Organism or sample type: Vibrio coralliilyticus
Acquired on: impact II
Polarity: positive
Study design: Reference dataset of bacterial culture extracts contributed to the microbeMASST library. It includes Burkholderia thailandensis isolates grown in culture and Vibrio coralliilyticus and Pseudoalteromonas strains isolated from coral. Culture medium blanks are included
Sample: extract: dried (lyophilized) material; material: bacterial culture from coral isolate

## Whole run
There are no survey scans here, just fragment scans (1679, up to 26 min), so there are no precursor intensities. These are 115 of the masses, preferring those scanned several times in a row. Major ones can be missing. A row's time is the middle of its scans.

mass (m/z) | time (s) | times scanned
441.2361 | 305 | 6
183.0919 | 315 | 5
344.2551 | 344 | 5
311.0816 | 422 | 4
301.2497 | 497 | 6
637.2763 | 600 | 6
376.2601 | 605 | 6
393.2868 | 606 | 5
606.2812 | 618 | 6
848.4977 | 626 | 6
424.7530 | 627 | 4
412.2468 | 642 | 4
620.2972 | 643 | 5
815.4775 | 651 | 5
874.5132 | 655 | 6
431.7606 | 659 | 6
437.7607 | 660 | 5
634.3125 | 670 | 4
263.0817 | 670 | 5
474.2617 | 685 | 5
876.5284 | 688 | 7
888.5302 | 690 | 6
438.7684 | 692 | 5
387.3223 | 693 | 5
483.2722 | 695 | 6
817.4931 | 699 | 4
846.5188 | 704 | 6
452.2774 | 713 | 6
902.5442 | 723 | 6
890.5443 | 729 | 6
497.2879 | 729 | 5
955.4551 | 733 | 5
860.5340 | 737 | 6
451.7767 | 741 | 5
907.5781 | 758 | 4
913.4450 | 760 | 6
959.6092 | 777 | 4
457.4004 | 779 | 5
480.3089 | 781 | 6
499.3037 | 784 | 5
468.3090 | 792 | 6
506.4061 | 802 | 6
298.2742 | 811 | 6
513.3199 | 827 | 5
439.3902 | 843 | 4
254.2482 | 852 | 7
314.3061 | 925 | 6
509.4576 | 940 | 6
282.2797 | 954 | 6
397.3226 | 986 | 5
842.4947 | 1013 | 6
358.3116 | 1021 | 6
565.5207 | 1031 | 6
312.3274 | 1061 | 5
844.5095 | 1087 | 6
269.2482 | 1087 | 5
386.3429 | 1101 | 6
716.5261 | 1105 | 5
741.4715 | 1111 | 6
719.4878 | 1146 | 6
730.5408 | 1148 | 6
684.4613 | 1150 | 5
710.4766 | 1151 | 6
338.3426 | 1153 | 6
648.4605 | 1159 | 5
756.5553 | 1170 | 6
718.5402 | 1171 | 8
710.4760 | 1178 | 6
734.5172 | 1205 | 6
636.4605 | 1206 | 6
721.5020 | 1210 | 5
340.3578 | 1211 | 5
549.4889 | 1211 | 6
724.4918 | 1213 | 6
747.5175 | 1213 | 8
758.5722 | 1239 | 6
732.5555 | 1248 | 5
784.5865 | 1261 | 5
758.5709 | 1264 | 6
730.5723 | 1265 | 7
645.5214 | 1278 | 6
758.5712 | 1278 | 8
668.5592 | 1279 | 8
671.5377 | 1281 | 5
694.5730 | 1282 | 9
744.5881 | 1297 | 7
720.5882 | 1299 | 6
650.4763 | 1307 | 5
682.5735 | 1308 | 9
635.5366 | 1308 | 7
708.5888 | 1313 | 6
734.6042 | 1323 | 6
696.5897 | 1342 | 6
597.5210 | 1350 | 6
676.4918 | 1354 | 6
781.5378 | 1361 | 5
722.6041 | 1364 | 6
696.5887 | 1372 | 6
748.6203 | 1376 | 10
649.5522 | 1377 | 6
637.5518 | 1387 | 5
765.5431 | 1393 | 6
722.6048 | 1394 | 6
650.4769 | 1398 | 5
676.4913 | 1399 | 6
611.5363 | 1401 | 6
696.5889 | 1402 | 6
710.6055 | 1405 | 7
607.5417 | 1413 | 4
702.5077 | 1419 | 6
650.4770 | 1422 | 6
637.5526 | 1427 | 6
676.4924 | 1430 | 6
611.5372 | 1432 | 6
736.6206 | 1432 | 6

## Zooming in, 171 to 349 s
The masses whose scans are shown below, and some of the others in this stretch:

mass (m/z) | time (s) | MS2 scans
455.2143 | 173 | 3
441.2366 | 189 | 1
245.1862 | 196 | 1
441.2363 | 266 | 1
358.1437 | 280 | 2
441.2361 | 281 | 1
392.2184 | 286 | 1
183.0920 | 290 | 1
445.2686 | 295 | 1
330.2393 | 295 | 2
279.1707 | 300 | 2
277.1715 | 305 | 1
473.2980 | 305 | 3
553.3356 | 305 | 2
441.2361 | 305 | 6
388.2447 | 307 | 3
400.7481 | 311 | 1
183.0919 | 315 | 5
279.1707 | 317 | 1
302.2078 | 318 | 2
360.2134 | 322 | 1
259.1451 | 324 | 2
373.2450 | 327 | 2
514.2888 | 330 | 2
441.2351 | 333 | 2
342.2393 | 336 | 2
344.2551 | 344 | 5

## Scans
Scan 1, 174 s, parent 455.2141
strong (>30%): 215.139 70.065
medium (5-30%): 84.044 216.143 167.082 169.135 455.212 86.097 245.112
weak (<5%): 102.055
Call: Composition C20H31N4O8+; not identified further. Confidence 0.96.
Peak formulas, by exact mass:
- 70.065 = C4H8N+
- 84.044 = C4H6NO+
- 86.097 = C5H12N+
- 102.055 = C4H8NO2+
- 167.082 = C8H11N2O2+
- 215.139 = C10H19N2O3+
- 245.112 = C10H17N2O5+
- 455.212 = precursor

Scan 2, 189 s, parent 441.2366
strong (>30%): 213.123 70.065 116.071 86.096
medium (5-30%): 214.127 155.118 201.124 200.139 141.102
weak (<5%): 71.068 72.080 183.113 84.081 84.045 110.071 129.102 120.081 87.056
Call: C20H33N4O7+; most likely C20H32N4O7 as [M+H]+. No structure assigned. Confidence 0.98.
Peak formulas, by exact mass:
- 70.065 = C4H8N+
- 86.096 = C5H12N+
- 116.071 = C5H10NO2+
- 141.102 = C7H13N2O+
- 155.118 = C8H15N2O+
- 200.139 = C9H18N3O2+
- 201.124 = C9H17N2O3+
- 213.123 = C10H17N2O3+

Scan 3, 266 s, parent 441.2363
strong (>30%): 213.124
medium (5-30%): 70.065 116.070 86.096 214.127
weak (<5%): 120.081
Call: C20H33N4O7+; most likely C20H32N4O7 as [M+H]+. No structure assigned. Confidence 0.89. Likely class: Polypeptides.
Chance of each structure for C20H32N4O7 [M+H]+:
- CCC(C)C(NC(=O)C(N)CC(=O)O)C(=O)N1CCCC1C(=O)N1CCCC1C(=O)O (in silico) 0.04
- CC(C)CC(N)C(=O)NC(CC(=O)O)C(=O)N1CCCC1C(=O)N1CCCC1C(=O)O (in silico) 0.03
- CC(C)CC(NC(=O)C(N)CC(=O)O)C(=O)N1CCCC1C(=O)N1CCCC1C(=O)O (in silico) 0.03
- none of these 0.90
Peak formulas, by exact mass:
- 70.065 = C4H8N+
- 86.096 = C5H12N+
- 116.070 = C5H10NO2+
- 120.081 = C8H10N+
- 213.124 = C10H17N2O3+

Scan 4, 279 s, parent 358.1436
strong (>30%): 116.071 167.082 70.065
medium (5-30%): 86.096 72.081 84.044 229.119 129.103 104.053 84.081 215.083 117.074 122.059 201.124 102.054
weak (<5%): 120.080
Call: C15H24N3O5S+; most likely C15H23N3O5S as [M+H]+. No structure assigned. Confidence 0.92.
Chance of each structure:
- CSCCC(NC(=O)C1CCC(=O)N1)C(=O)N1CCCC1C(=O)O as [M+H]+ (in silico) 0.20
- Glu-Met-Pro, CSCCC(NC(=O)C(N)CCC(=O)O)C(=O)N1CCCC1C(=O)O as [M+H-H2O]+ 0.05
- none of these 0.75
Peak formulas, by exact mass:
- 70.065 = C4H8N+
- 72.081 = C4H10N+
- 84.044 = C4H6NO+
- 84.081 = C5H10N+
- 86.096 = C5H12N+
- 102.054 = C4H8NO2+
- 104.053 = C4H10NS+
- 116.071 = C5H10NO2+
- 120.080 = C8H10N+
- 122.059 = C7H8NO+
- 129.103 = C6H13N2O+
- 167.082 = C8H11N2O2+ (loss of C7H13NO3S)
- 201.124 = C9H17N2O3+ (loss of C6H7NO2S)
- 229.119 = C10H17N2O4+ (loss of C5H7NOS)

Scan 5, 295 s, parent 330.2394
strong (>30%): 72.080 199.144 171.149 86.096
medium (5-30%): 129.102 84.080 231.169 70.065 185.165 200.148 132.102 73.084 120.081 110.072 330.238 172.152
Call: C16H32N3O4+; most likely C16H31N3O4 as [M+H]+. No structure assigned. Confidence 0.97.
Chance of each structure for C16H31N3O4 [M+H]+:
- Val-Val-Leu, CC(C)CC(NC(=O)C(NC(=O)C(N)C(C)C)C(C)C)C(=O)O 0.29
- Val-Val-Ile, CCC(C)C(NC(=O)C(NC(=O)C(N)C(C)C)C(C)C)C(=O)O 0.18
- none of these 0.53
Peak formulas, by exact mass:
- 70.065 = C4H8N+
- 72.080 = C4H10N+
- 84.080 = C5H10N+
- 86.096 = C5H12N+
- 110.072 = C5H8N3+
- 120.081 = C8H10N+
- 129.102 = C6H13N2O+
- 132.102 = C6H14NO2+ (loss of C10H18N2O2)
- 171.149 = C9H19N2O+ (loss of C7H13NO3)
- 185.165 = C10H21N2O+ (loss of C6H11NO3)
- 199.144 = C10H19N2O2+ (loss of C6H13NO2)
- 231.169 = C11H23N2O3+ (loss of C5H9NO)
- 330.238 = precursor

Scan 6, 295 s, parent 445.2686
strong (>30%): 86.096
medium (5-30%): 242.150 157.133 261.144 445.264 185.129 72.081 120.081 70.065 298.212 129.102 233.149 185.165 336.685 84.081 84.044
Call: C20H37N4O7+; most likely C20H36N4O7 as [M+H]+. No structure assigned. Confidence 0.94. Likely class: Polypeptides.
Peak formulas, by exact mass:
- 70.065 = C4H8N+
- 72.081 = C4H10N+
- 84.044 = C4H6NO+
- 84.081 = C5H10N+
- 86.096 = C5H12N+
- 120.081 = C8H10N+
- 129.102 = C6H13N2O+
- 157.133 = C8H17N2O+
- 185.129 = C9H17N2O2+
- 185.165 = C10H21N2O+
- 233.149 = C10H21N2O4+
- 242.150 = C11H20N3O3+
- 261.144 = C11H21N2O5+ (loss of C9H16N2O2)
- 298.212 = C15H28N3O3+ (loss of C5H9NO4)
- 445.264 = precursor

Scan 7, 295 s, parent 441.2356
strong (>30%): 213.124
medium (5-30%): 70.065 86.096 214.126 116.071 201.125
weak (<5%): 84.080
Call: C20H33N4O7+; most likely C20H32N4O7 as [M+H]+. No structure assigned. Confidence 0.89. Likely class: Polypeptides.
Chance of each structure for C20H32N4O7 [M+H]+:
- CCC(C)C(NC(=O)C(N)CC(=O)O)C(=O)N1CCCC1C(=O)N1CCCC1C(=O)O (in silico) 0.04
- CC(C)CC(N)C(=O)NC(CC(=O)O)C(=O)N1CCCC1C(=O)N1CCCC1C(=O)O (in silico) 0.03
- CC(C)CC(NC(=O)C(N)CC(=O)O)C(=O)N1CCCC1C(=O)N1CCCC1C(=O)O (in silico) 0.03
- none of these 0.90
Peak formulas, by exact mass:
- 70.065 = C4H8N+
- 84.080 = C5H10N+
- 86.096 = C5H12N+
- 116.071 = C5H10NO2+
- 213.124 = C10H17N2O3+

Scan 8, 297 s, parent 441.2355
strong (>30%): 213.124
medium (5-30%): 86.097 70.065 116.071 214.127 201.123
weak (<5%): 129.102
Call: C20H33N4O7+; most likely C20H32N4O7 as [M+H]+. No structure assigned. Confidence 0.89.
Chance of each structure for C20H32N4O7 [M+H]+:
- CCC(C)C(NC(=O)C(N)CC(=O)O)C(=O)N1CCCC1C(=O)N1CCCC1C(=O)O (in silico) 0.04
- CC(C)CC(N)C(=O)NC(CC(=O)O)C(=O)N1CCCC1C(=O)N1CCCC1C(=O)O (in silico) 0.03
- CC(C)CC(NC(=O)C(N)CC(=O)O)C(=O)N1CCCC1C(=O)N1CCCC1C(=O)O (in silico) 0.03
- none of these 0.90
Peak formulas, by exact mass:
- 70.065 = C4H8N+
- 86.097 = C5H12N+
- 116.071 = C5H10NO2+
- 201.123 = C9H17N2O3+
- 213.124 = C10H17N2O3+

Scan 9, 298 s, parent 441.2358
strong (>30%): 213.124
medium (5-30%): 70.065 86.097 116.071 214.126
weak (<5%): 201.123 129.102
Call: C20H33N4O7+; most likely C20H32N4O7 as [M+H]+. No structure assigned. Confidence 0.89.
Chance of each structure for C20H32N4O7 [M+H]+:
- CCC(C)C(NC(=O)C(N)CC(=O)O)C(=O)N1CCCC1C(=O)N1CCCC1C(=O)O (in silico) 0.04
- CC(C)CC(N)C(=O)NC(CC(=O)O)C(=O)N1CCCC1C(=O)N1CCCC1C(=O)O (in silico) 0.03
- CC(C)CC(NC(=O)C(N)CC(=O)O)C(=O)N1CCCC1C(=O)N1CCCC1C(=O)O (in silico) 0.03
- none of these 0.90
Peak formulas, by exact mass:
- 70.065 = C4H8N+
- 86.097 = C5H12N+
- 116.071 = C5H10NO2+
- 129.102 = C6H13N2O+
- 201.123 = C9H17N2O3+
- 213.124 = C10H17N2O3+

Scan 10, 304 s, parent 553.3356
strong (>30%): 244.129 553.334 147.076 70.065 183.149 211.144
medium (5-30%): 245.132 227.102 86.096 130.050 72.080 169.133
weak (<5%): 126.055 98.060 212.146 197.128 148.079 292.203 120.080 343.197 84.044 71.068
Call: Tentatively CC(C)CC(N)C(=O)N1CCCC1C(=O)NC(C(=O)N1CCCC1C(=O)NC(CCC(N)=O)C(=O)O)C(C)C or a related isomer (C26H44N6O7, [M+H]+). Confidence 0.54.
Peak formulas, by exact mass:
- 70.065 = C4H8N+
- 72.080 = C4H10N+
- 86.096 = C5H12N+
- 98.060 = C5H8NO+
- 126.055 = C6H8NO2+
- 130.050 = C5H8NO3+
- 147.076 = C5H11N2O3+
- 169.133 = C9H17N2O+
- 183.149 = C10H19N2O+
- 197.128 = C10H17N2O2+
- 211.144 = C11H19N2O2+
- 227.102 = C10H15N2O4+
- 244.129 = C10H18N3O4+
- 553.334 = precursor

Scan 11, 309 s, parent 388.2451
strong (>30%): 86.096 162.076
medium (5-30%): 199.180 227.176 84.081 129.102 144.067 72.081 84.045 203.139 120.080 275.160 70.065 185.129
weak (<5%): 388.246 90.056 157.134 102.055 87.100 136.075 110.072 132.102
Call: C18H34N3O6+; most likely C18H33N3O6 as [M+H]+. No structure assigned. Confidence 0.98.
Peak formulas, by exact mass:
- 70.065 = C4H8N+
- 72.081 = C4H10N+
- 84.045 = C4H6NO+
- 84.081 = C5H10N+
- 86.096 = C5H12N+
- 90.056 = C3H8NO2+
- 120.080 = C8H10N+
- 129.102 = C6H13N2O+
- 157.134 = C8H17N2O+
- 162.076 = C6H12NO4+
- 185.129 = C9H17N2O2+
- 199.180 = C11H23N2O+ (loss of C7H11NO5)
- 203.139 = C9H19N2O3+ (loss of C9H15NO3)
- 227.176 = C12H23N2O2+ (loss of C6H11NO4)
- 275.160 = C12H23N2O5+ (loss of C6H11NO)
- 388.246 = precursor

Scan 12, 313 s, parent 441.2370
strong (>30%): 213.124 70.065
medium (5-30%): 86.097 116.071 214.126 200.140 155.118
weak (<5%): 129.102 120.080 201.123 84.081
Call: C20H33N4O7+; most likely C20H32N4O7 as [M+H]+. No structure assigned. Confidence 0.89.
Chance of each structure for C20H32N4O7 [M+H]+:
- CCC(C)C(NC(=O)C(N)CC(=O)O)C(=O)N1CCCC1C(=O)N1CCCC1C(=O)O (in silico) 0.04
- CC(C)CC(N)C(=O)NC(CC(=O)O)C(=O)N1CCCC1C(=O)N1CCCC1C(=O)O (in silico) 0.03
- CC(C)CC(NC(=O)C(N)CC(=O)O)C(=O)N1CCCC1C(=O)N1CCCC1C(=O)O (in silico) 0.03
- none of these 0.90
Peak formulas, by exact mass:
- 70.065 = C4H8N+
- 86.097 = C5H12N+
- 116.071 = C5H10NO2+
- 120.080 = C8H10N+
- 129.102 = C6H13N2O+
- 155.118 = C8H15N2O+
- 213.124 = C10H17N2O3+

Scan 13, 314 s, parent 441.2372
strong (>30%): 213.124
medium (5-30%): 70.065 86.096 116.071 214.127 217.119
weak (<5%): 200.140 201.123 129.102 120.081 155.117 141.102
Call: C20H33N4O7+; most likely C20H32N4O7 as [M+H]+. No structure assigned. Confidence 0.89.
Chance of each structure for C20H32N4O7 [M+H]+:
- CCC(C)C(NC(=O)C(N)CC(=O)O)C(=O)N1CCCC1C(=O)N1CCCC1C(=O)O (in silico) 0.04
- CC(C)CC(N)C(=O)NC(CC(=O)O)C(=O)N1CCCC1C(=O)N1CCCC1C(=O)O (in silico) 0.03
- CC(C)CC(NC(=O)C(N)CC(=O)O)C(=O)N1CCCC1C(=O)N1CCCC1C(=O)O (in silico) 0.03
- none of these 0.90
Peak formulas, by exact mass:
- 70.065 = C4H8N+
- 86.096 = C5H12N+
- 116.071 = C5H10NO2+
- 120.081 = C8H10N+
- 129.102 = C6H13N2O+
- 200.140 = C9H18N3O2+
- 201.123 = C9H17N2O3+
- 213.124 = C10H17N2O3+
- 217.119 = C9H17N2O4+

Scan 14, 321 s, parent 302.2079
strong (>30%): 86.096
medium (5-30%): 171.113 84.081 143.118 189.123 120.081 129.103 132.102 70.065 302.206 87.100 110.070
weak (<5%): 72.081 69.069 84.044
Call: C14H28N3O4+; most likely C14H27N3O4 as [M+H]+. No structure assigned. Confidence 1.00.
Peak formulas, by exact mass:
- 69.069 = C5H9+
- 70.065 = C4H8N+
- 72.081 = C4H10N+
- 84.081 = C5H10N+
- 86.096 = C5H12N+
- 110.070 = C5H8N3+ (loss of C9H20O4)
- 120.081 = C8H10N+
- 129.103 = C6H13N2O+ (loss of C8H15NO3)
- 132.102 = C6H14NO2+ (loss of C8H14N2O2)
- 143.118 = C7H15N2O+ (loss of C7H13NO3)
- 171.113 = C8H15N2O2+ (loss of C6H13NO2)
- 189.123 = C8H17N2O3+ (loss of C6H11NO)
- 302.206 = precursor

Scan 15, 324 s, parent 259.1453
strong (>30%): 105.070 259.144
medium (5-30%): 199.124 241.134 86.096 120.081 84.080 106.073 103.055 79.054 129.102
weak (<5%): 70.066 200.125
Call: Formula only (level 4): C15H18N2O2, [M+H]+.
Peak formulas, by exact mass:
- 70.066 = C4H8N+ (loss of C11H11NO2)
- 79.054 = C6H7+ (loss of C9H12N2O2)
- 84.080 = C5H10N+ (loss of C10H9NO2)
- 86.096 = C5H12N+ (loss of C10H7NO2)
- 103.055 = C8H7+ (loss of C7H12N2O2)
- 105.070 = C8H9+ (loss of C7H10N2O2)
- 120.081 = C8H10N+ (loss of C7H9NO2)
- 129.102 = C6H13N2O+ (loss of C9H6O)
- 199.124 = C13H15N2+ (loss of C2H4O2)
- 241.134 = C15H17N2O+ (loss of H2O)
- 259.144 = precursor

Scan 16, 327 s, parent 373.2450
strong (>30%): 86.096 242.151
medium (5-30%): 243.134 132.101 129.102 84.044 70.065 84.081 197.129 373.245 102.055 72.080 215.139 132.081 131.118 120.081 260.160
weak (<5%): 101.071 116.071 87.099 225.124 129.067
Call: Tentatively Gln-Leu-Ile, CCC(C)C(NC(=O)C(CC(C)C)NC(=O)C(N)CCC(N)=O)C(=O)O or a related isomer (C17H32N4O5, [M+H]+). Confidence 0.51.
Peak formulas, by exact mass:
- 70.065 = C4H8N+
- 72.080 = C4H10N+
- 84.044 = C4H6NO+
- 84.081 = C5H10N+
- 86.096 = C5H12N+
- 101.071 = C4H9N2O+
- 102.055 = C4H8NO2+
- 116.071 = C5H10NO2+
- 120.081 = C8H10N+
- 129.102 = C6H13N2O+
- 131.118 = C6H15N2O+
- 132.081 = C9H10N+
- 132.101 = C6H14NO2+
- 197.129 = C10H17N2O2+ (loss of C7H16N2O3)
- 215.139 = C10H19N2O3+ (loss of C7H14N2O2)
- 225.124 = C11H17N2O3+ (loss of C6H16N2O2)
- 242.151 = C11H20N3O3+ (loss of C6H13NO2)
- 243.134 = C11H19N2O4+ (loss of C6H14N2O)
- 260.160 = C11H22N3O4+ (loss of C6H11NO)
- 373.245 = precursor

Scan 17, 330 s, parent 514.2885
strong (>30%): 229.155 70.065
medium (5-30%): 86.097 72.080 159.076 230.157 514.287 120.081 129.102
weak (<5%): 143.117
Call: Composition C23H40N5O8+; not identified further. Confidence 0.99.
Peak formulas, by exact mass:
- 70.065 = C4H8N+
- 72.080 = C4H10N+
- 86.097 = C5H12N+
- 120.081 = C8H10N+
- 129.102 = C6H13N2O+
- 143.117 = C7H15N2O+
- 159.076 = C6H11N2O3+
- 229.155 = C11H21N2O3+
- 514.287 = precursor

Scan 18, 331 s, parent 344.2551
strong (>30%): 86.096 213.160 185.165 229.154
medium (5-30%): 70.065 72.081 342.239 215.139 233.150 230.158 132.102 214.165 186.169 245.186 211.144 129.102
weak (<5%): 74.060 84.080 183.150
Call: C17H34N3O4+; most likely C17H33N3O4 as [M+H]+. No structure assigned. Confidence 0.95. Likely class: Polypeptides.
Chance of each structure for C17H33N3O4 [M+H]+:
- Val-Ile-Ile, CCC(C)C(NC(=O)C(NC(=O)C(N)C(C)C)C(C)CC)C(=O)O 0.06
- Val-Ile-Leu, CCC(C)C(NC(=O)C(N)C(C)C)C(=O)NC(CC(C)C)C(=O)O 0.04
- Val-Leu-Ile, CCC(C)C(NC(=O)C(CC(C)C)NC(=O)C(N)C(C)C)C(=O)O 0.03
- none of these 0.87
Peak formulas, by exact mass:
- 70.065 = C4H8N+
- 72.081 = C4H10N+
- 74.060 = C3H8NO+
- 84.080 = C5H10N+
- 86.096 = C5H12N+
- 129.102 = C6H13N2O+
- 132.102 = C6H14NO2+
- 183.150 = C10H19N2O+ (loss of C7H15NO3)
- 185.165 = C10H21N2O+ (loss of C7H13NO3)
- 211.144 = C11H19N2O2+ (loss of C6H15NO2)
- 213.160 = C11H21N2O2+ (loss of C6H13NO2)
- 215.139 = C10H19N2O3+ (loss of C7H15NO)
- 229.154 = C11H21N2O3+ (loss of C6H13NO)
- 233.150 = C10H21N2O4+ (loss of C7H13N)
- 245.186 = C12H25N2O3+ (loss of C5H9NO)

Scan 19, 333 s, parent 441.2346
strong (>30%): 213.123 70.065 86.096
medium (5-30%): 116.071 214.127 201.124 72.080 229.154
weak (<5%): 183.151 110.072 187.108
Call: C20H33N4O7+; most likely C20H32N4O7 as [M+H]+. No structure assigned. Confidence 0.88. Likely class: Polypeptides.
Chance of each structure for C20H32N4O7 [M+H]+:
- CCC(C)C(NC(=O)C(N)CC(=O)O)C(=O)N1CCCC1C(=O)N1CCCC1C(=O)O (in silico) 0.04
- CC(C)CC(N)C(=O)NC(CC(=O)O)C(=O)N1CCCC1C(=O)N1CCCC1C(=O)O (in silico) 0.03
- CC(C)CC(NC(=O)C(N)CC(=O)O)C(=O)N1CCCC1C(=O)N1CCCC1C(=O)O (in silico) 0.03
- none of these 0.90
Peak formulas, by exact mass:
- 70.065 = C4H8N+
- 72.080 = C4H10N+
- 86.096 = C5H12N+
- 116.071 = C5H10NO2+
- 201.124 = C9H17N2O3+
- 213.123 = C10H17N2O3+
- 229.154 = C11H21N2O3+

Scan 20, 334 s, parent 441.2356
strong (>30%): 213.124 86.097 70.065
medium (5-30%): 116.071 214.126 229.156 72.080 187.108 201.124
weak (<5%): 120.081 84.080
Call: C20H33N4O7+; most likely C20H32N4O7 as [M+H]+. No structure assigned. Confidence 0.88. Likely class: Polypeptides.
Chance of each structure for C20H32N4O7 [M+H]+:
- CCC(C)C(NC(=O)C(N)CC(=O)O)C(=O)N1CCCC1C(=O)N1CCCC1C(=O)O (in silico) 0.04
- CC(C)CC(N)C(=O)NC(CC(=O)O)C(=O)N1CCCC1C(=O)N1CCCC1C(=O)O (in silico) 0.03
- CC(C)CC(NC(=O)C(N)CC(=O)O)C(=O)N1CCCC1C(=O)N1CCCC1C(=O)O (in silico) 0.03
- none of these 0.90
Peak formulas, by exact mass:
- 70.065 = C4H8N+
- 72.080 = C4H10N+
- 84.080 = C5H10N+
- 86.097 = C5H12N+
- 116.071 = C5H10NO2+
- 120.081 = C8H10N+
- 187.108 = C8H15N2O3+
- 201.124 = C9H17N2O3+
- 213.124 = C10H17N2O3+
- 229.156 = C11H21N2O3+

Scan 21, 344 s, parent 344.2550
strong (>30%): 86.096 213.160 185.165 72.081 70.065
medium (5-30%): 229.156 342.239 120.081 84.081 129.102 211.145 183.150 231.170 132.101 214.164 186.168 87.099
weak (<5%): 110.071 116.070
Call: C17H34N3O4+; most likely C17H33N3O4 as [M+H]+. No structure assigned. Confidence 0.95. Likely class: Polypeptides.
Chance of each structure for C17H33N3O4 [M+H]+:
- Val-Ile-Ile, CCC(C)C(NC(=O)C(NC(=O)C(N)C(C)C)C(C)CC)C(=O)O 0.06
- Val-Ile-Leu, CCC(C)C(NC(=O)C(N)C(C)C)C(=O)NC(CC(C)C)C(=O)O 0.04
- Val-Leu-Ile, CCC(C)C(NC(=O)C(CC(C)C)NC(=O)C(N)C(C)C)C(=O)O 0.03
- none of these 0.87
Peak formulas, by exact mass:
- 70.065 = C4H8N+
- 72.081 = C4H10N+
- 84.081 = C5H10N+
- 86.096 = C5H12N+
- 110.071 = C5H8N3+
- 116.070 = C5H10NO2+
- 120.081 = C8H10N+
- 129.102 = C6H13N2O+
- 132.101 = C6H14NO2+
- 183.150 = C10H19N2O+ (loss of C7H15NO3)
- 185.165 = C10H21N2O+ (loss of C7H13NO3)
- 211.145 = C11H19N2O2+ (loss of C6H15NO2)
- 213.160 = C11H21N2O2+ (loss of C6H13NO2)
- 229.156 = C11H21N2O3+ (loss of C6H13NO)
- 231.170 = C11H23N2O3+ (loss of C6H11NO)

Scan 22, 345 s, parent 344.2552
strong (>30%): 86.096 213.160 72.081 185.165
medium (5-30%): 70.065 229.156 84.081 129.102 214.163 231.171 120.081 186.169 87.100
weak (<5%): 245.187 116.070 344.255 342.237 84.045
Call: C17H34N3O4+; most likely C17H33N3O4 as [M+H]+. No structure assigned. Confidence 0.97. Likely class: Polypeptides.
Chance of each structure for C17H33N3O4 [M+H]+:
- Val-Ile-Ile, CCC(C)C(NC(=O)C(NC(=O)C(N)C(C)C)C(C)CC)C(=O)O 0.06
- Val-Ile-Leu, CCC(C)C(NC(=O)C(N)C(C)C)C(=O)NC(CC(C)C)C(=O)O 0.04
- Val-Leu-Ile, CCC(C)C(NC(=O)C(CC(C)C)NC(=O)C(N)C(C)C)C(=O)O 0.03
- none of these 0.87
Peak formulas, by exact mass:
- 70.065 = C4H8N+
- 72.081 = C4H10N+
- 84.081 = C5H10N+
- 86.096 = C5H12N+
- 116.070 = C5H10NO2+
- 120.081 = C8H10N+
- 129.102 = C6H13N2O+
- 185.165 = C10H21N2O+ (loss of C7H13NO3)
- 213.160 = C11H21N2O2+ (loss of C6H13NO2)
- 231.171 = C11H23N2O3+ (loss of C6H11NO)
- 245.187 = C12H25N2O3+ (loss of C5H9NO)
- 344.255 = precursor

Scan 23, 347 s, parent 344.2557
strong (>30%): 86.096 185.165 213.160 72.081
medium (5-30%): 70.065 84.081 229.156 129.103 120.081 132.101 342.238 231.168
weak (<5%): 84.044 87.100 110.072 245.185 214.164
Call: C17H34N3O4+; most likely C17H33N3O4 as [M+H]+. No structure assigned. Confidence 0.97. Likely class: Polypeptides.
Chance of each structure for C17H33N3O4 [M+H]+:
- Val-Ile-Ile, CCC(C)C(NC(=O)C(NC(=O)C(N)C(C)C)C(C)CC)C(=O)O 0.06
- Val-Ile-Leu, CCC(C)C(NC(=O)C(N)C(C)C)C(=O)NC(CC(C)C)C(=O)O 0.04
- Val-Leu-Ile, CCC(C)C(NC(=O)C(CC(C)C)NC(=O)C(N)C(C)C)C(=O)O 0.03
- none of these 0.87
Peak formulas, by exact mass:
- 70.065 = C4H8N+
- 72.081 = C4H10N+
- 84.081 = C5H10N+
- 86.096 = C5H12N+
- 120.081 = C8H10N+
- 129.103 = C6H13N2O+
- 132.101 = C6H14NO2+
- 185.165 = C10H21N2O+ (loss of C7H13NO3)
- 213.160 = C11H21N2O2+ (loss of C6H13NO2)
- 229.156 = C11H21N2O3+ (loss of C6H13NO)

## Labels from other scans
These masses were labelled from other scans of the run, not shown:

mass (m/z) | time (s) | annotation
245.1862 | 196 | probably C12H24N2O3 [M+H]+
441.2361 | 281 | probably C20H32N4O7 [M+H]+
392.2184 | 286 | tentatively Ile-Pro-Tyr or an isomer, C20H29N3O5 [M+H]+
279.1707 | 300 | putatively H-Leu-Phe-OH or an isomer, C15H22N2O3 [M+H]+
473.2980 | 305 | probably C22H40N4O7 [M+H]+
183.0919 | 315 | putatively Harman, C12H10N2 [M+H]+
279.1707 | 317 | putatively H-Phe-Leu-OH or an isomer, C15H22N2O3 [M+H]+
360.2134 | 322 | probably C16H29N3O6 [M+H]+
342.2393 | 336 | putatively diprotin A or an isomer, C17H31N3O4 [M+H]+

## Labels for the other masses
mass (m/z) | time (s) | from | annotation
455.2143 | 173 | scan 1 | C20H31N4O8+
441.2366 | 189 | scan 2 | probably C20H32N4O7 [M+H]+
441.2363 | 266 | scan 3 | probably C20H32N4O7 [M+H]+
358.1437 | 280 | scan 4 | probably C15H23N3O5S [M+H]+
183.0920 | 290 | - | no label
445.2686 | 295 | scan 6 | probably C20H36N4O7 [M+H]+
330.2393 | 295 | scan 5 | probably C16H31N3O4 [M+H]+
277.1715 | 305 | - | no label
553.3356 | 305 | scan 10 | tentatively CC(C)CC(N)C(=O)N1CCCC1C(=O)NC(C(=O)N1CCCC1C(=O)NC(CCC(N)=O)C(=O)O)C(C)C or an isomer, C26H44N6O7 [M+H]+
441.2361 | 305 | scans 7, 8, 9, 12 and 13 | probably C20H32N4O7 [M+H]+
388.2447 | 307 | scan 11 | probably C18H33N3O6 [M+H]+
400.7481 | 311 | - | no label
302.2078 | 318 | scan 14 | probably C14H27N3O4 [M+H]+
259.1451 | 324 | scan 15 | probably C15H18N2O2 [M+H]+
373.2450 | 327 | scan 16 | tentatively Gln-Leu-Ile or an isomer, C17H32N4O5 [M+H]+
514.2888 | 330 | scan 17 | C23H40N5O8+
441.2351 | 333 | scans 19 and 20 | probably C20H32N4O7 [M+H]+
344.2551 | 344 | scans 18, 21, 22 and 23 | probably C17H33N3O4 [M+H]+